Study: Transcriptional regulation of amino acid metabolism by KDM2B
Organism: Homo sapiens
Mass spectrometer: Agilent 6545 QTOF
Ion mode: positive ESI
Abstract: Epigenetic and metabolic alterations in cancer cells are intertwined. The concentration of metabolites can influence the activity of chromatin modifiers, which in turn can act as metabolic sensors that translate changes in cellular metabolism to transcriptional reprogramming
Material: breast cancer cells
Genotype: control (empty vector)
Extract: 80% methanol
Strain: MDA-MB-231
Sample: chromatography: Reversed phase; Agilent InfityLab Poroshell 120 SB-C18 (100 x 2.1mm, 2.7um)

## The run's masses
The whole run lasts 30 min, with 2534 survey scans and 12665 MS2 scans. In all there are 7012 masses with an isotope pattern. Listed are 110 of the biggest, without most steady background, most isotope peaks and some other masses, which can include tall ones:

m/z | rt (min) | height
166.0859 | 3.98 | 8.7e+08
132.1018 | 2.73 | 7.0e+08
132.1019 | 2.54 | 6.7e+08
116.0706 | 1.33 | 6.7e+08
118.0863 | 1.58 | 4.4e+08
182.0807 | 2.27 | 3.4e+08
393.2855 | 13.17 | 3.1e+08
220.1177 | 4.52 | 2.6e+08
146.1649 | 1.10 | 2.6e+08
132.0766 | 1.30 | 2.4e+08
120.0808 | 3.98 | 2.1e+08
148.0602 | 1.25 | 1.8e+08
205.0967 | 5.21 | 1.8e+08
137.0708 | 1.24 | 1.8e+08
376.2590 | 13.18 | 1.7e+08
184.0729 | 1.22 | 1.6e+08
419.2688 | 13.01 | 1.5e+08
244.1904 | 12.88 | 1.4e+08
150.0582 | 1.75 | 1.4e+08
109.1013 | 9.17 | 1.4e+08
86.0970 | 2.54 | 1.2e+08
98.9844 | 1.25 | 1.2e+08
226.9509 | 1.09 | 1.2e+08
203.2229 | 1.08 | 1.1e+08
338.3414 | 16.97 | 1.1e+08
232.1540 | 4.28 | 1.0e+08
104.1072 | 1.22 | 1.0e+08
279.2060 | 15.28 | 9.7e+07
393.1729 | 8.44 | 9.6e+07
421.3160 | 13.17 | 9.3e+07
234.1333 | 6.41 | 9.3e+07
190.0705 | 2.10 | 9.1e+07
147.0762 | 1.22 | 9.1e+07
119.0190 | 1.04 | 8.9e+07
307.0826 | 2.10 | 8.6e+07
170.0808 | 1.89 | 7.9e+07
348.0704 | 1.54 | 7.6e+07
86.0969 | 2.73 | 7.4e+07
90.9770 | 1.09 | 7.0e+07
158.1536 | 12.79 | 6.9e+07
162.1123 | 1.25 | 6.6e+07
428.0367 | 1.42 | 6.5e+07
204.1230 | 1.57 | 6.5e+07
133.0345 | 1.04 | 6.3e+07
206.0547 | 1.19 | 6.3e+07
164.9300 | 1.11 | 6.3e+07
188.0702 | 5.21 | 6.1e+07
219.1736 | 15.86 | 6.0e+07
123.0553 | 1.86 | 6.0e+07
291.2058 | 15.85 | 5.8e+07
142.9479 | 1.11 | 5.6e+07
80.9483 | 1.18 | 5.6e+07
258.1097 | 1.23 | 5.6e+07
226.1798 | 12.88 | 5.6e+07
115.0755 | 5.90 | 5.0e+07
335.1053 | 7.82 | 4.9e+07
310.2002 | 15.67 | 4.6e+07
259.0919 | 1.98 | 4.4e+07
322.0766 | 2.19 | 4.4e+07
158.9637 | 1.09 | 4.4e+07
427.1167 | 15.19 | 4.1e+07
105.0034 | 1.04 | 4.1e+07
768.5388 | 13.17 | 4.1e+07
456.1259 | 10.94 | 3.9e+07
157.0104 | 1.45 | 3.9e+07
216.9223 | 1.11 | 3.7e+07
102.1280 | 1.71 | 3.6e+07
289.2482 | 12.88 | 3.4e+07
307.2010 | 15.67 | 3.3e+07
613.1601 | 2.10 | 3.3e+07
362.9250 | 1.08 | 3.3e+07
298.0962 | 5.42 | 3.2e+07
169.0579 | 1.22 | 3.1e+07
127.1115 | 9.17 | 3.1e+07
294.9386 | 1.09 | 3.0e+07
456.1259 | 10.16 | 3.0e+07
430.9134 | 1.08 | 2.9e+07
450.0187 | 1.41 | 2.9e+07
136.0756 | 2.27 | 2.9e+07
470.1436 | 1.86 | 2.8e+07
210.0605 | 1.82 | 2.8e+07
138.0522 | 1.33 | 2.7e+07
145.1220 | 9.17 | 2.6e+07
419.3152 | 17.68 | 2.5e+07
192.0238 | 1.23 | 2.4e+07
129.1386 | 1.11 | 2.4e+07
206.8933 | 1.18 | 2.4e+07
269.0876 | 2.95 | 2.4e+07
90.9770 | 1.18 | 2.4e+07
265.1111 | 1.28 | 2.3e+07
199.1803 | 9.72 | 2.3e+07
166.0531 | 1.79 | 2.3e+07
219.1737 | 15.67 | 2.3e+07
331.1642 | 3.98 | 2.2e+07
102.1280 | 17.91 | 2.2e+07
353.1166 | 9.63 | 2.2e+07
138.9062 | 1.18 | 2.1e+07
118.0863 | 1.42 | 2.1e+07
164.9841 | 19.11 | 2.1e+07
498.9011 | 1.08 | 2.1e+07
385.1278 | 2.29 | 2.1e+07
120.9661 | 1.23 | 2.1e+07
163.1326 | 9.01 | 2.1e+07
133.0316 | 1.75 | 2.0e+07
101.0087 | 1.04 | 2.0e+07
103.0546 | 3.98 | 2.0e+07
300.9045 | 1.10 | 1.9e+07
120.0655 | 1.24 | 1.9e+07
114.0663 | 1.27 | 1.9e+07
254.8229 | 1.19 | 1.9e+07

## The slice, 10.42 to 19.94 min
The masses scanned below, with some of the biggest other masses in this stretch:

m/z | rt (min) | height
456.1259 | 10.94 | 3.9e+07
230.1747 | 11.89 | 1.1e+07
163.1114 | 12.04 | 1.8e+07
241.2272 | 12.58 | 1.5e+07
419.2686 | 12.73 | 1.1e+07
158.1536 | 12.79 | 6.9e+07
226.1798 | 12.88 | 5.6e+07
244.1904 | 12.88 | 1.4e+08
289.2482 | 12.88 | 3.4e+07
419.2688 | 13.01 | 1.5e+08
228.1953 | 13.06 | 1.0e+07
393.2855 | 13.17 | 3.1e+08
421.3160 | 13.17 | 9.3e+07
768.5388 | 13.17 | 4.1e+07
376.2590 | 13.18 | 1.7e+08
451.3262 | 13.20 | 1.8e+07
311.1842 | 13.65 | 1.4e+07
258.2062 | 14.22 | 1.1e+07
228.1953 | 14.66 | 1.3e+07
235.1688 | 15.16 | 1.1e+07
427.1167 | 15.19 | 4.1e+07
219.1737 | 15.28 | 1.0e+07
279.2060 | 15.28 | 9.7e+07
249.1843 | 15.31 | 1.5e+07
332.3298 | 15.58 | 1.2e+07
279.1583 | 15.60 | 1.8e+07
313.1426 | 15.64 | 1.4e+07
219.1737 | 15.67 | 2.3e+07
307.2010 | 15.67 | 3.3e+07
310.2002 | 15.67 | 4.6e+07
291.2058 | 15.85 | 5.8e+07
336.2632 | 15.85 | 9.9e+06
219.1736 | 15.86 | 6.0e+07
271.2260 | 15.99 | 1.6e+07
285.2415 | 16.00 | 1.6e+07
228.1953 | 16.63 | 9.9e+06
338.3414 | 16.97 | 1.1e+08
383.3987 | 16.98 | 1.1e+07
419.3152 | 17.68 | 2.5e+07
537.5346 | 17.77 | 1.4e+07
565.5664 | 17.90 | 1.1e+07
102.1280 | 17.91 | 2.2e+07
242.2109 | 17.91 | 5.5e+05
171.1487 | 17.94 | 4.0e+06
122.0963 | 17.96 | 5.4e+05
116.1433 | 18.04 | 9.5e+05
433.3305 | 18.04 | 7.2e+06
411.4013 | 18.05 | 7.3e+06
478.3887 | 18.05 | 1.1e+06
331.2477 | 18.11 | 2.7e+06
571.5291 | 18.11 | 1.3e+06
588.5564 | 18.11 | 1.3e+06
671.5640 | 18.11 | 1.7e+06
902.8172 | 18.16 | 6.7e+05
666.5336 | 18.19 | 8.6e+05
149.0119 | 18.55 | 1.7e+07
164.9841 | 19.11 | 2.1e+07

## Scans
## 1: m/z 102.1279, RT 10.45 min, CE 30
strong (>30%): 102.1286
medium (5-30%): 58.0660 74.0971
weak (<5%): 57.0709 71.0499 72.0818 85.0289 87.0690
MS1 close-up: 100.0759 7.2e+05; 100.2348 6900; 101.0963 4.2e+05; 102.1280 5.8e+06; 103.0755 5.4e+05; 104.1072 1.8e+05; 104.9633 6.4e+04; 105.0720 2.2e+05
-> Likely Triethylamine, CCN(CC)CC (C6H15N, [M+H]+). Estimated probability 0.77.
Peaks: 57.0709 C4H9+ loss of C2H7N; 58.0660 C3H8N+ loss of C3H8; 72.0818 C4H10N+ loss of C2H6; 74.0971 C4H12N+ loss of C2H4; 102.1286 precursor
Candidates for C6H15N [M+H]+, with the chance of each: Triethylamine, CCN(CC)CC, p=0.77; something else, p=0.23

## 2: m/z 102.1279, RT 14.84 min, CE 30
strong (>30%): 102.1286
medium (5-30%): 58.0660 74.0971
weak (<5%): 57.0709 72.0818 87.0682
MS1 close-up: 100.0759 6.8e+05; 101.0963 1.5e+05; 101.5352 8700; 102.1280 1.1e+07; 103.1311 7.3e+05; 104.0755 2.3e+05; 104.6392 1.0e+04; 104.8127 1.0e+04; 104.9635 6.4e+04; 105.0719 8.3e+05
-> Likely Triethylamine, CCN(CC)CC (C6H15N, [M+H]+). Estimated probability 0.78. Likely class: Organonitrogen compounds.
Peaks: 57.0709 C4H9+ loss of C2H7N; 58.0660 C3H8N+ loss of C3H8; 72.0818 C4H10N+ loss of C2H6; 74.0971 C4H12N+ loss of C2H4; 102.1286 precursor
Candidates for C6H15N [M+H]+, with the chance of each: Triethylamine, CCN(CC)CC, p=0.78; something else, p=0.22

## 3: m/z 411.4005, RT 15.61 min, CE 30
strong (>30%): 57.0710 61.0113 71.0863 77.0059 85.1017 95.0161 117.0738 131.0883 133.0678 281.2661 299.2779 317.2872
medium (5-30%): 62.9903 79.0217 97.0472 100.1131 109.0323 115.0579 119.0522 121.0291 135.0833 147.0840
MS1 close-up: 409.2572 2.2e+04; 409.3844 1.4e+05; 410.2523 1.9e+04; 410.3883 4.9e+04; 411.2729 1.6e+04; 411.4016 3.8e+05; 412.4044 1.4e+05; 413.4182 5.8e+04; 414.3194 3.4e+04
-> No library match. No formula scored well. Low-mass fragments fit 85.1017 C6H13+.

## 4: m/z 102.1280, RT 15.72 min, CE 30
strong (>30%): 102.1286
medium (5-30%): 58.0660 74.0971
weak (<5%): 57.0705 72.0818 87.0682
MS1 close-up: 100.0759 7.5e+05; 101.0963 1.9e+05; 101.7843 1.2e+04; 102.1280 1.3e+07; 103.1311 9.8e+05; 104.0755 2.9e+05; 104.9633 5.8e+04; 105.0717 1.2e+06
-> Likely Triethylamine, CCN(CC)CC (C6H15N, [M+H]+). Estimated probability 0.78. Likely class: Organonitrogen compounds.
Peaks: 57.0705 C4H9+ loss of C2H7N; 58.0660 C3H8N+ loss of C3H8; 72.0818 C4H10N+ loss of C2H6; 74.0971 C4H12N+ loss of C2H4; 102.1286 precursor
Candidates for C6H15N [M+H]+, with the chance of each: Triethylamine, CCN(CC)CC, p=0.78; something else, p=0.22

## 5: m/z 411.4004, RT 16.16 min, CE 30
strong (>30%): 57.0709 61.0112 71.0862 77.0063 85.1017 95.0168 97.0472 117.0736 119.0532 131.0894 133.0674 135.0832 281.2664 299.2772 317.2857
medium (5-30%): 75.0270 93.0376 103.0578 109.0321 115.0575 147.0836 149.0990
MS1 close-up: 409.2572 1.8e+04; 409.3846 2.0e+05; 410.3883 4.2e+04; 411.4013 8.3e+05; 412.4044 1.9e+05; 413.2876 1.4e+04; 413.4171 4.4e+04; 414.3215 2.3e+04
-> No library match. No formula scored well. Low-mass fragments fit 85.1017 C6H13+, 71.0862 C5H11+.

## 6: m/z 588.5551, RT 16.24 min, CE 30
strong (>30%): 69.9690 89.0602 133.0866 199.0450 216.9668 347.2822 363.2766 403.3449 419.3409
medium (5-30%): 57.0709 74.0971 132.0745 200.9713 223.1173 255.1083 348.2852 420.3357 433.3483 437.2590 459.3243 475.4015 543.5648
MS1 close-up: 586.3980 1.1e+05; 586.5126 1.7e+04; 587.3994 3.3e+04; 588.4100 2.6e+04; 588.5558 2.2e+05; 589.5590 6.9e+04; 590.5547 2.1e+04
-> Ion formula probably C35H74NO5+. This spectrum alone may not be enough to confirm it. Much of the strong signal is not assigned to this ion.

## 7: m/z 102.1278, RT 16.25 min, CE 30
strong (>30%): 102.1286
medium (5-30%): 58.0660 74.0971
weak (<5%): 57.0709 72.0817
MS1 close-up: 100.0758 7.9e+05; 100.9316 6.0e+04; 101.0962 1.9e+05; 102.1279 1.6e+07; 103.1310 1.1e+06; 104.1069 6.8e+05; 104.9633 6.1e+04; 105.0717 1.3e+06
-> Likely Triethylamine, CCN(CC)CC (C6H15N, [M+H]+). Estimated probability 0.77. Likely class: Organonitrogen compounds.
Peaks: 57.0709 C4H9+ loss of C2H7N; 58.0660 C3H8N+ loss of C3H8; 72.0817 C4H10N+ loss of C2H6; 74.0971 C4H12N+ loss of C2H4; 102.1286 precursor
Candidates for C6H15N [M+H]+, with the chance of each: Triethylamine, CCN(CC)CC, p=0.77; something else, p=0.23

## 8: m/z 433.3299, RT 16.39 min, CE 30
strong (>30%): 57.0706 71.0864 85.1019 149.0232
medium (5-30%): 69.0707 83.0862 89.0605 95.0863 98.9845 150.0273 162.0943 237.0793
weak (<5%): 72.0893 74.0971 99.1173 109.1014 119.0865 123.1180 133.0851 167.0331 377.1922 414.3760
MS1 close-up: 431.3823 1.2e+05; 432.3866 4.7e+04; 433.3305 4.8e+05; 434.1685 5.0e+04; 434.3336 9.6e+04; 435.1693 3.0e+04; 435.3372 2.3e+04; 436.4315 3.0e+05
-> Likely formula C27H44O4 ([M+H]+, ion C27H45O4+). Estimated probability 0.90. Likely class: Benzene and substituted derivatives.
Peaks: 57.0706 C4H9+; 69.0707 C5H9+; 71.0864 C5H11+; 83.0862 C6H11+; 85.1019 C6H13+; 95.0863 C7H11+; 99.1173 C7H15+; 109.1014 C8H13+; 149.0232 C8H5O3+
Candidates for C27H44O4 [M+H]+, with the chance of each: CC(C)CCCCCCCOC(=O)c1ccccc1C(=O)OCCCCCCC(C)C, p=0.14; 2-O-decyl 1-O-nonyl benzene-1,2-dicarboxylate, CCCCCCCCCCOC(=O)c1ccccc1C(=O)OCCCCCCCCC, p=0.09; something else, p=0.77

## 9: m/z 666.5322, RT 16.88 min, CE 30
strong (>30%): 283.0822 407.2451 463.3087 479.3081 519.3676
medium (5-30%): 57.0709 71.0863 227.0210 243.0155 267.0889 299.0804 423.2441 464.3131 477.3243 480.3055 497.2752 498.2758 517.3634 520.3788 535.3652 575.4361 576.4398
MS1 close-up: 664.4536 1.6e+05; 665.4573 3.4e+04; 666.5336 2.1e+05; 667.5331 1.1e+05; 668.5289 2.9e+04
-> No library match. No formula scored well.

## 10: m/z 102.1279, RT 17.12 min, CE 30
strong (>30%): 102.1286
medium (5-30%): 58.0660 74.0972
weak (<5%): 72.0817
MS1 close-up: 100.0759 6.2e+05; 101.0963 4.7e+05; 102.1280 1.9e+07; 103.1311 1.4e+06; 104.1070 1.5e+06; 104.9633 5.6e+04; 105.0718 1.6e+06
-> Likely Triethylamine, CCN(CC)CC (C6H15N, [M+H]+). Estimated probability 0.77.
Peaks: 58.0660 C3H8N+ loss of C3H8; 72.0817 C4H10N+ loss of C2H6; 74.0972 C4H12N+ loss of C2H4; 102.1286 precursor
Candidates for C6H15N [M+H]+, with the chance of each: Triethylamine, CCN(CC)CC, p=0.77; something else, p=0.23

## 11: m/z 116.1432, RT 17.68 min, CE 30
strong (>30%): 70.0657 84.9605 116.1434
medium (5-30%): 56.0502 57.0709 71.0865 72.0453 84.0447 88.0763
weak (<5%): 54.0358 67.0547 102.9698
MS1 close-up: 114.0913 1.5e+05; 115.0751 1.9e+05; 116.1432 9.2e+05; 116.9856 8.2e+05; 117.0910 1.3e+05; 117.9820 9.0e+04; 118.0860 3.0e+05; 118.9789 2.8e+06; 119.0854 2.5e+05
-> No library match. No formula scored well. Neutral losses: C2H7N to 71.0865.

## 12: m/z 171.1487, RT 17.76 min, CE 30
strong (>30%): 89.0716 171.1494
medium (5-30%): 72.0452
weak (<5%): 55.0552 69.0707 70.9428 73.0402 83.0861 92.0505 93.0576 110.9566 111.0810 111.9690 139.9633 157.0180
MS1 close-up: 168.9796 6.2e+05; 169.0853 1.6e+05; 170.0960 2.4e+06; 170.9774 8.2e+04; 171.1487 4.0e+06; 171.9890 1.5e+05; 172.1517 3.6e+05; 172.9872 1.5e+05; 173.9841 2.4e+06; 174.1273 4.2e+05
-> [M+H]+ of C9H18N2O; best candidate, uncertain: 3-Cyclohexyl-1,1-dimethylurea, CN(C)C(=O)NC1CCCCC1. Estimated probability 0.65.
Peaks: 72.0452 C3H6NO+ loss of C6H13N; 83.0861 C6H11+ loss of C3H8N2O; 89.0716 C3H9N2O+ loss of C6H10; 92.0505 C6H6N+; 171.1494 precursor
Candidates for C9H18N2O [M+H]+, with the chance of each: 3-Cyclohexyl-1,1-dimethylurea, CN(C)C(=O)NC1CCCCC1, p=0.65; something else, p=0.35

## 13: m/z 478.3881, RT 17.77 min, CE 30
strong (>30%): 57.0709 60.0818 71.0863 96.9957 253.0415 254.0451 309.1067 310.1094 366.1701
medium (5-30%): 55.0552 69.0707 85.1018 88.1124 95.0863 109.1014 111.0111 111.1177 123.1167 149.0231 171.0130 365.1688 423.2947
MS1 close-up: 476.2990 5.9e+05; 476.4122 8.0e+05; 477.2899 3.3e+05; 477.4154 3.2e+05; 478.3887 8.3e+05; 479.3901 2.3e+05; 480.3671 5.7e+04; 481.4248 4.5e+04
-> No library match. No formula scored well. Low-mass fragments fit 111.1177 C8H15+, 109.1014 C8H13+, 95.0863 C7H11+, 88.1124 C5H14N+, 85.1018 C6H13+.

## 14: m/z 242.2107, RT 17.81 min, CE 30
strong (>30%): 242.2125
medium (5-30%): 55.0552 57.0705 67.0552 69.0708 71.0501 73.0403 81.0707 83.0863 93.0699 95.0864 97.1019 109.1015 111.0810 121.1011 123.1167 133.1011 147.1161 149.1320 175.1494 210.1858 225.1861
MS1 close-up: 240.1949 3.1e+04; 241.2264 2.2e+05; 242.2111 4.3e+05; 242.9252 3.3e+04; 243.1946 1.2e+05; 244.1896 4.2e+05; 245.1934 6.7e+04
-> Likely formula C14H27NO2 ([M+H]+, ion C14H28NO2+). Estimated probability 0.73.
Peaks: 55.0552 C4H7+ loss of C10H21NO2; 57.0705 C4H9+ loss of C10H19NO2; 67.0552 C5H7+ loss of C9H21NO2; 69.0708 C5H9+ loss of C9H19NO2; 71.0501 C4H7O+ loss of C10H21NO; 81.0707 C6H9+ loss of C8H19NO2; 83.0863 C6H11+ loss of C8H17NO2; 93.0699 C7H9+; 95.0864 C7H11+ loss of C7H17NO2; 97.1019 C7H13+ loss of C7H15NO2; 109.1015 C8H13+ loss of C6H15NO2; 111.0810 C7H11O+ loss of C7H17NO; 121.1011 C9H13+; 123.1167 C9H15+ loss of C5H13NO2; 133.1011 C10H13+; 175.1494 C13H19+; 210.1858 C13H24NO+ loss of CH4O; 225.1861 C14H25O2+ loss of NH3; 242.2125 precursor
Candidates for C14H27NO2 [M+H]+, with the chance of each: methyl (Z)-13-aminotridec-8-enoate, COC(=O)CCCCCCC=CCCCCN, p=0.23; something else, p=0.77

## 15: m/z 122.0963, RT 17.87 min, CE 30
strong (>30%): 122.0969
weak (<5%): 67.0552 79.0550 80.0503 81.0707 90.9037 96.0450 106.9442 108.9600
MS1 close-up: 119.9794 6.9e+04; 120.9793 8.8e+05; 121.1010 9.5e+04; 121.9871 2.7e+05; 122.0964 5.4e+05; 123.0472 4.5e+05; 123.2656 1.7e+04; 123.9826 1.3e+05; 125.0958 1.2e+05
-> Ion formula C8H12N+; adduct and structure open.

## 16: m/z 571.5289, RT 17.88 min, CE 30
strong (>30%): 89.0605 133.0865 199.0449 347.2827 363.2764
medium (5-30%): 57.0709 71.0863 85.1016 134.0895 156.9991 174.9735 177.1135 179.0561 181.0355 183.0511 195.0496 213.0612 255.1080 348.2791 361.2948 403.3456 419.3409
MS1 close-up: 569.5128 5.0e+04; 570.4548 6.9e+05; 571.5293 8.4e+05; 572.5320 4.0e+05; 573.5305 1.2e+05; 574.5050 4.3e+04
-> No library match. No formula scored well. Low-mass fragments fit 133.0865 C6H13O3+, 89.0605 C4H9O2+, 85.1016 C6H13+, 71.0863 C5H11+. Possible markers: 133.0865 (polyethylene glycol unit), 89.0605 (polyethylene glycol unit).

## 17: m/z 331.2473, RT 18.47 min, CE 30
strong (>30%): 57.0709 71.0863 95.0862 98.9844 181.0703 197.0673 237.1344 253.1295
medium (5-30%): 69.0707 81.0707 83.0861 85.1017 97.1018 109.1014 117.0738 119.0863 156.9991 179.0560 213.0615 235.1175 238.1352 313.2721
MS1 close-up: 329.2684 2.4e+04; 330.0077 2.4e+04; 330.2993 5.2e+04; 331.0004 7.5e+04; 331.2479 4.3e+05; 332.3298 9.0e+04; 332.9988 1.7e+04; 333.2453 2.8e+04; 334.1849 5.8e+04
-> Ion formula probably C18H35O5+. This spectrum alone may not be enough to confirm it. Much of the strong signal is not assigned to this ion.

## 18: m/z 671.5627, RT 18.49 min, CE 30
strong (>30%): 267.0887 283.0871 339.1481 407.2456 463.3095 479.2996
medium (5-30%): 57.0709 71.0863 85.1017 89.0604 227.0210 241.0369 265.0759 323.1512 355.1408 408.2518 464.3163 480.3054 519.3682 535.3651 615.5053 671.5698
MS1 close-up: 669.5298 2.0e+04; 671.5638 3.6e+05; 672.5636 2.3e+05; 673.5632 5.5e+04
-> Ion formula probably C40H79O5S+. This spectrum alone may not be enough to confirm it. Much of the strong signal is not assigned to this ion.

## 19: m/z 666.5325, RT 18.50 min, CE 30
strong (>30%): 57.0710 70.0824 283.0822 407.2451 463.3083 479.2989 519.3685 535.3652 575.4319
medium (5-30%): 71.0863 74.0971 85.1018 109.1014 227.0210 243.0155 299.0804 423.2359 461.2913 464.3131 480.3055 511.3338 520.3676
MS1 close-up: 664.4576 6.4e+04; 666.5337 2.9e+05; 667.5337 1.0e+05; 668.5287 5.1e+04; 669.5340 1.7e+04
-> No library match. No formula scored well. Low-mass fragments fit 109.1014 C8H13+, 85.1018 C6H13+, 74.0971 C4H12N+.

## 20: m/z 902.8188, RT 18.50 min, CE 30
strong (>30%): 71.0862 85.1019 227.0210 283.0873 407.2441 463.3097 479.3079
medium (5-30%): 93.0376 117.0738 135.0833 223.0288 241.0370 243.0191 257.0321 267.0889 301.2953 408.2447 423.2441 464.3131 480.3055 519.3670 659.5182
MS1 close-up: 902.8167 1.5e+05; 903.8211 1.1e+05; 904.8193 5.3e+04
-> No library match. No formula scored well. Low-mass fragments fit 85.1019 C6H13+, 71.0862 C5H11+.

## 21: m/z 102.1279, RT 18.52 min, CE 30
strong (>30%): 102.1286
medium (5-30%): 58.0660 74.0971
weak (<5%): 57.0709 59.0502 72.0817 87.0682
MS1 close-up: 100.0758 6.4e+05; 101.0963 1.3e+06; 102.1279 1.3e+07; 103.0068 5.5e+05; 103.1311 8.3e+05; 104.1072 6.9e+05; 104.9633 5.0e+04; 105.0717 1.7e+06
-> Likely Triethylamine, CCN(CC)CC (C6H15N, [M+H]+). Estimated probability 0.77. Likely class: Organonitrogen compounds.
Peaks: 58.0660 C3H8N+ loss of C3H8; 72.0817 C4H10N+ loss of C2H6; 74.0971 C4H12N+ loss of C2H4; 102.1286 precursor
Candidates for C6H15N [M+H]+, with the chance of each: Triethylamine, CCN(CC)CC, p=0.77; something else, p=0.23

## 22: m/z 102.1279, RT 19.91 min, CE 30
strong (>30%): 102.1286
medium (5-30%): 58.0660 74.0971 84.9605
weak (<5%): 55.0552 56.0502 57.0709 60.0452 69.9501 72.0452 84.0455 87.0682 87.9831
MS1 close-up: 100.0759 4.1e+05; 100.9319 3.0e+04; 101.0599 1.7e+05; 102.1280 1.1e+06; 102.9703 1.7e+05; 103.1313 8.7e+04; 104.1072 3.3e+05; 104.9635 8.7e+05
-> Ion formula probably C6H16N+. Estimated probability 0.66. Likely class: Organonitrogen compounds.
Peaks: 55.0552 C4H7+; 57.0709 C4H9+ loss of C2H7N; 58.0660 C3H8N+ loss of C3H8; 74.0971 C4H12N+ loss of C2H4; 102.1286 precursor
Candidates for C6H15N [M+H]+, with the chance of each: Triethylamine, CCN(CC)CC, p=0.39; something else, p=0.61

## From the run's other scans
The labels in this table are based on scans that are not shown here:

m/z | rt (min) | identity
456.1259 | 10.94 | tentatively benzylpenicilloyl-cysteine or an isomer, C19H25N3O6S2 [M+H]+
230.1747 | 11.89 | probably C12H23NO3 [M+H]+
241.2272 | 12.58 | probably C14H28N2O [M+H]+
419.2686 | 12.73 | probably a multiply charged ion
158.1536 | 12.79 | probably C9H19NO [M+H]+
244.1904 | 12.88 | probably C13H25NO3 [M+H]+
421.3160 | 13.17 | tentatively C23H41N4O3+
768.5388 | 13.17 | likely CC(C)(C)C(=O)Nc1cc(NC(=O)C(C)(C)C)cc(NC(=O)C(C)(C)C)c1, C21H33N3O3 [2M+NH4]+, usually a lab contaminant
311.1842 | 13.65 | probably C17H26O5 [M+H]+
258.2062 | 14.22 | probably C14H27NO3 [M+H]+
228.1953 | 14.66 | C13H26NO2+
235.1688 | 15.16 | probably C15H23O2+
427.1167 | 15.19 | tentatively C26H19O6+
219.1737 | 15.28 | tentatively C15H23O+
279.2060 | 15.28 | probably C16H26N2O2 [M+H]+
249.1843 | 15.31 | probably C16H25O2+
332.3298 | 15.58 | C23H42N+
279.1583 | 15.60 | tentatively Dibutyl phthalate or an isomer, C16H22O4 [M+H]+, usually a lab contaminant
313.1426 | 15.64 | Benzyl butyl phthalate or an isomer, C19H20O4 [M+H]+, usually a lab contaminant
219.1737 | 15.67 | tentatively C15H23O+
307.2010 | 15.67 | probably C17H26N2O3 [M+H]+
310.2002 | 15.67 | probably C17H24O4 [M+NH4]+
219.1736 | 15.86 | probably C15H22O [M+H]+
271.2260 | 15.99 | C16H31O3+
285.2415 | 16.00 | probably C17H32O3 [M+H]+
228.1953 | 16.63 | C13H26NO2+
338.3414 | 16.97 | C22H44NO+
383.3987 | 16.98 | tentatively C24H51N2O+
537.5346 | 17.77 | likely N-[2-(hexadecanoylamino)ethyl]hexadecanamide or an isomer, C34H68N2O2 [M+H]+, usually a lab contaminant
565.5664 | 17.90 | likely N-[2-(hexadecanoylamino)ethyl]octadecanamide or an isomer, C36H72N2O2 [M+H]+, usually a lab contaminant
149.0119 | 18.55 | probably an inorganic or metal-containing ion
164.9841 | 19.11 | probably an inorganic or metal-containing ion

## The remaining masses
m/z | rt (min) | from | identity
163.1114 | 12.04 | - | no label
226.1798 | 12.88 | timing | probably [M+H-H2O]+ of the molecule that gives 244.1904 (C13H25NO3)
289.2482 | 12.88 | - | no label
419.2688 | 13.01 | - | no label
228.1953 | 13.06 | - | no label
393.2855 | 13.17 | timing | probably [M+NH4]+ of the molecule that gives 768.5388 (C21H33N3O3), usually a lab contaminant
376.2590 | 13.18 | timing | probably [M+H]+ of the molecule that gives 768.5388 (C21H33N3O3), usually a lab contaminant
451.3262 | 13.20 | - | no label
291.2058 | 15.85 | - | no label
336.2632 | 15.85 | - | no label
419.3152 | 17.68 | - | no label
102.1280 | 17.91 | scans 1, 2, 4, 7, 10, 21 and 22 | likely Triethylamine, C6H15N [M+H]+, usually a lab contaminant
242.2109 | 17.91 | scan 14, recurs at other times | probably C14H27NO2 [M+H]+ (perhaps background, or a peak's tail)
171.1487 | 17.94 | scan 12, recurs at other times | tentatively 3-Cyclohexyl-1,1-dimethylurea, C9H18N2O [M+H]+ (perhaps background, or a peak's tail)
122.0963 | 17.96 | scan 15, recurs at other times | probably C8H12N+ (perhaps background, or a peak's tail)
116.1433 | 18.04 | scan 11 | no label
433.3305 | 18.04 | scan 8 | probably C27H44O4 [M+H]+
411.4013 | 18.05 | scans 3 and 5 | no label
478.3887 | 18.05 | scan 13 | no label
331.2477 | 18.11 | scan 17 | tentatively C18H35O5+ (the spectrum may be mixed)
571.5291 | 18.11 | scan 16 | no label
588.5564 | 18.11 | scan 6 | tentatively C35H74NO5+ (the spectrum may be mixed)
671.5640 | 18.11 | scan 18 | tentatively C40H79O5S+ (the spectrum may be mixed)
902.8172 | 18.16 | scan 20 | no label
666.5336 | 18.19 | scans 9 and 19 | no label

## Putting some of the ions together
- At 12.88 min, 2 masses probably come from one molecule, C13H25NO3: 244.1904 [M+H]+ and 226.1798 [M+H-H2O]+.
- At 13.17 min, 3 masses probably come from one molecule, likely CC(C)(C)C(=O)Nc1cc(NC(=O)C(C)(C)C)cc(NC(=O)C(C)(C)C)c1 (C21H33N3O3), usually a lab contaminant: 768.5388 [2M+NH4]+, 376.2590 [M+H]+ and 393.2855 [M+NH4]+.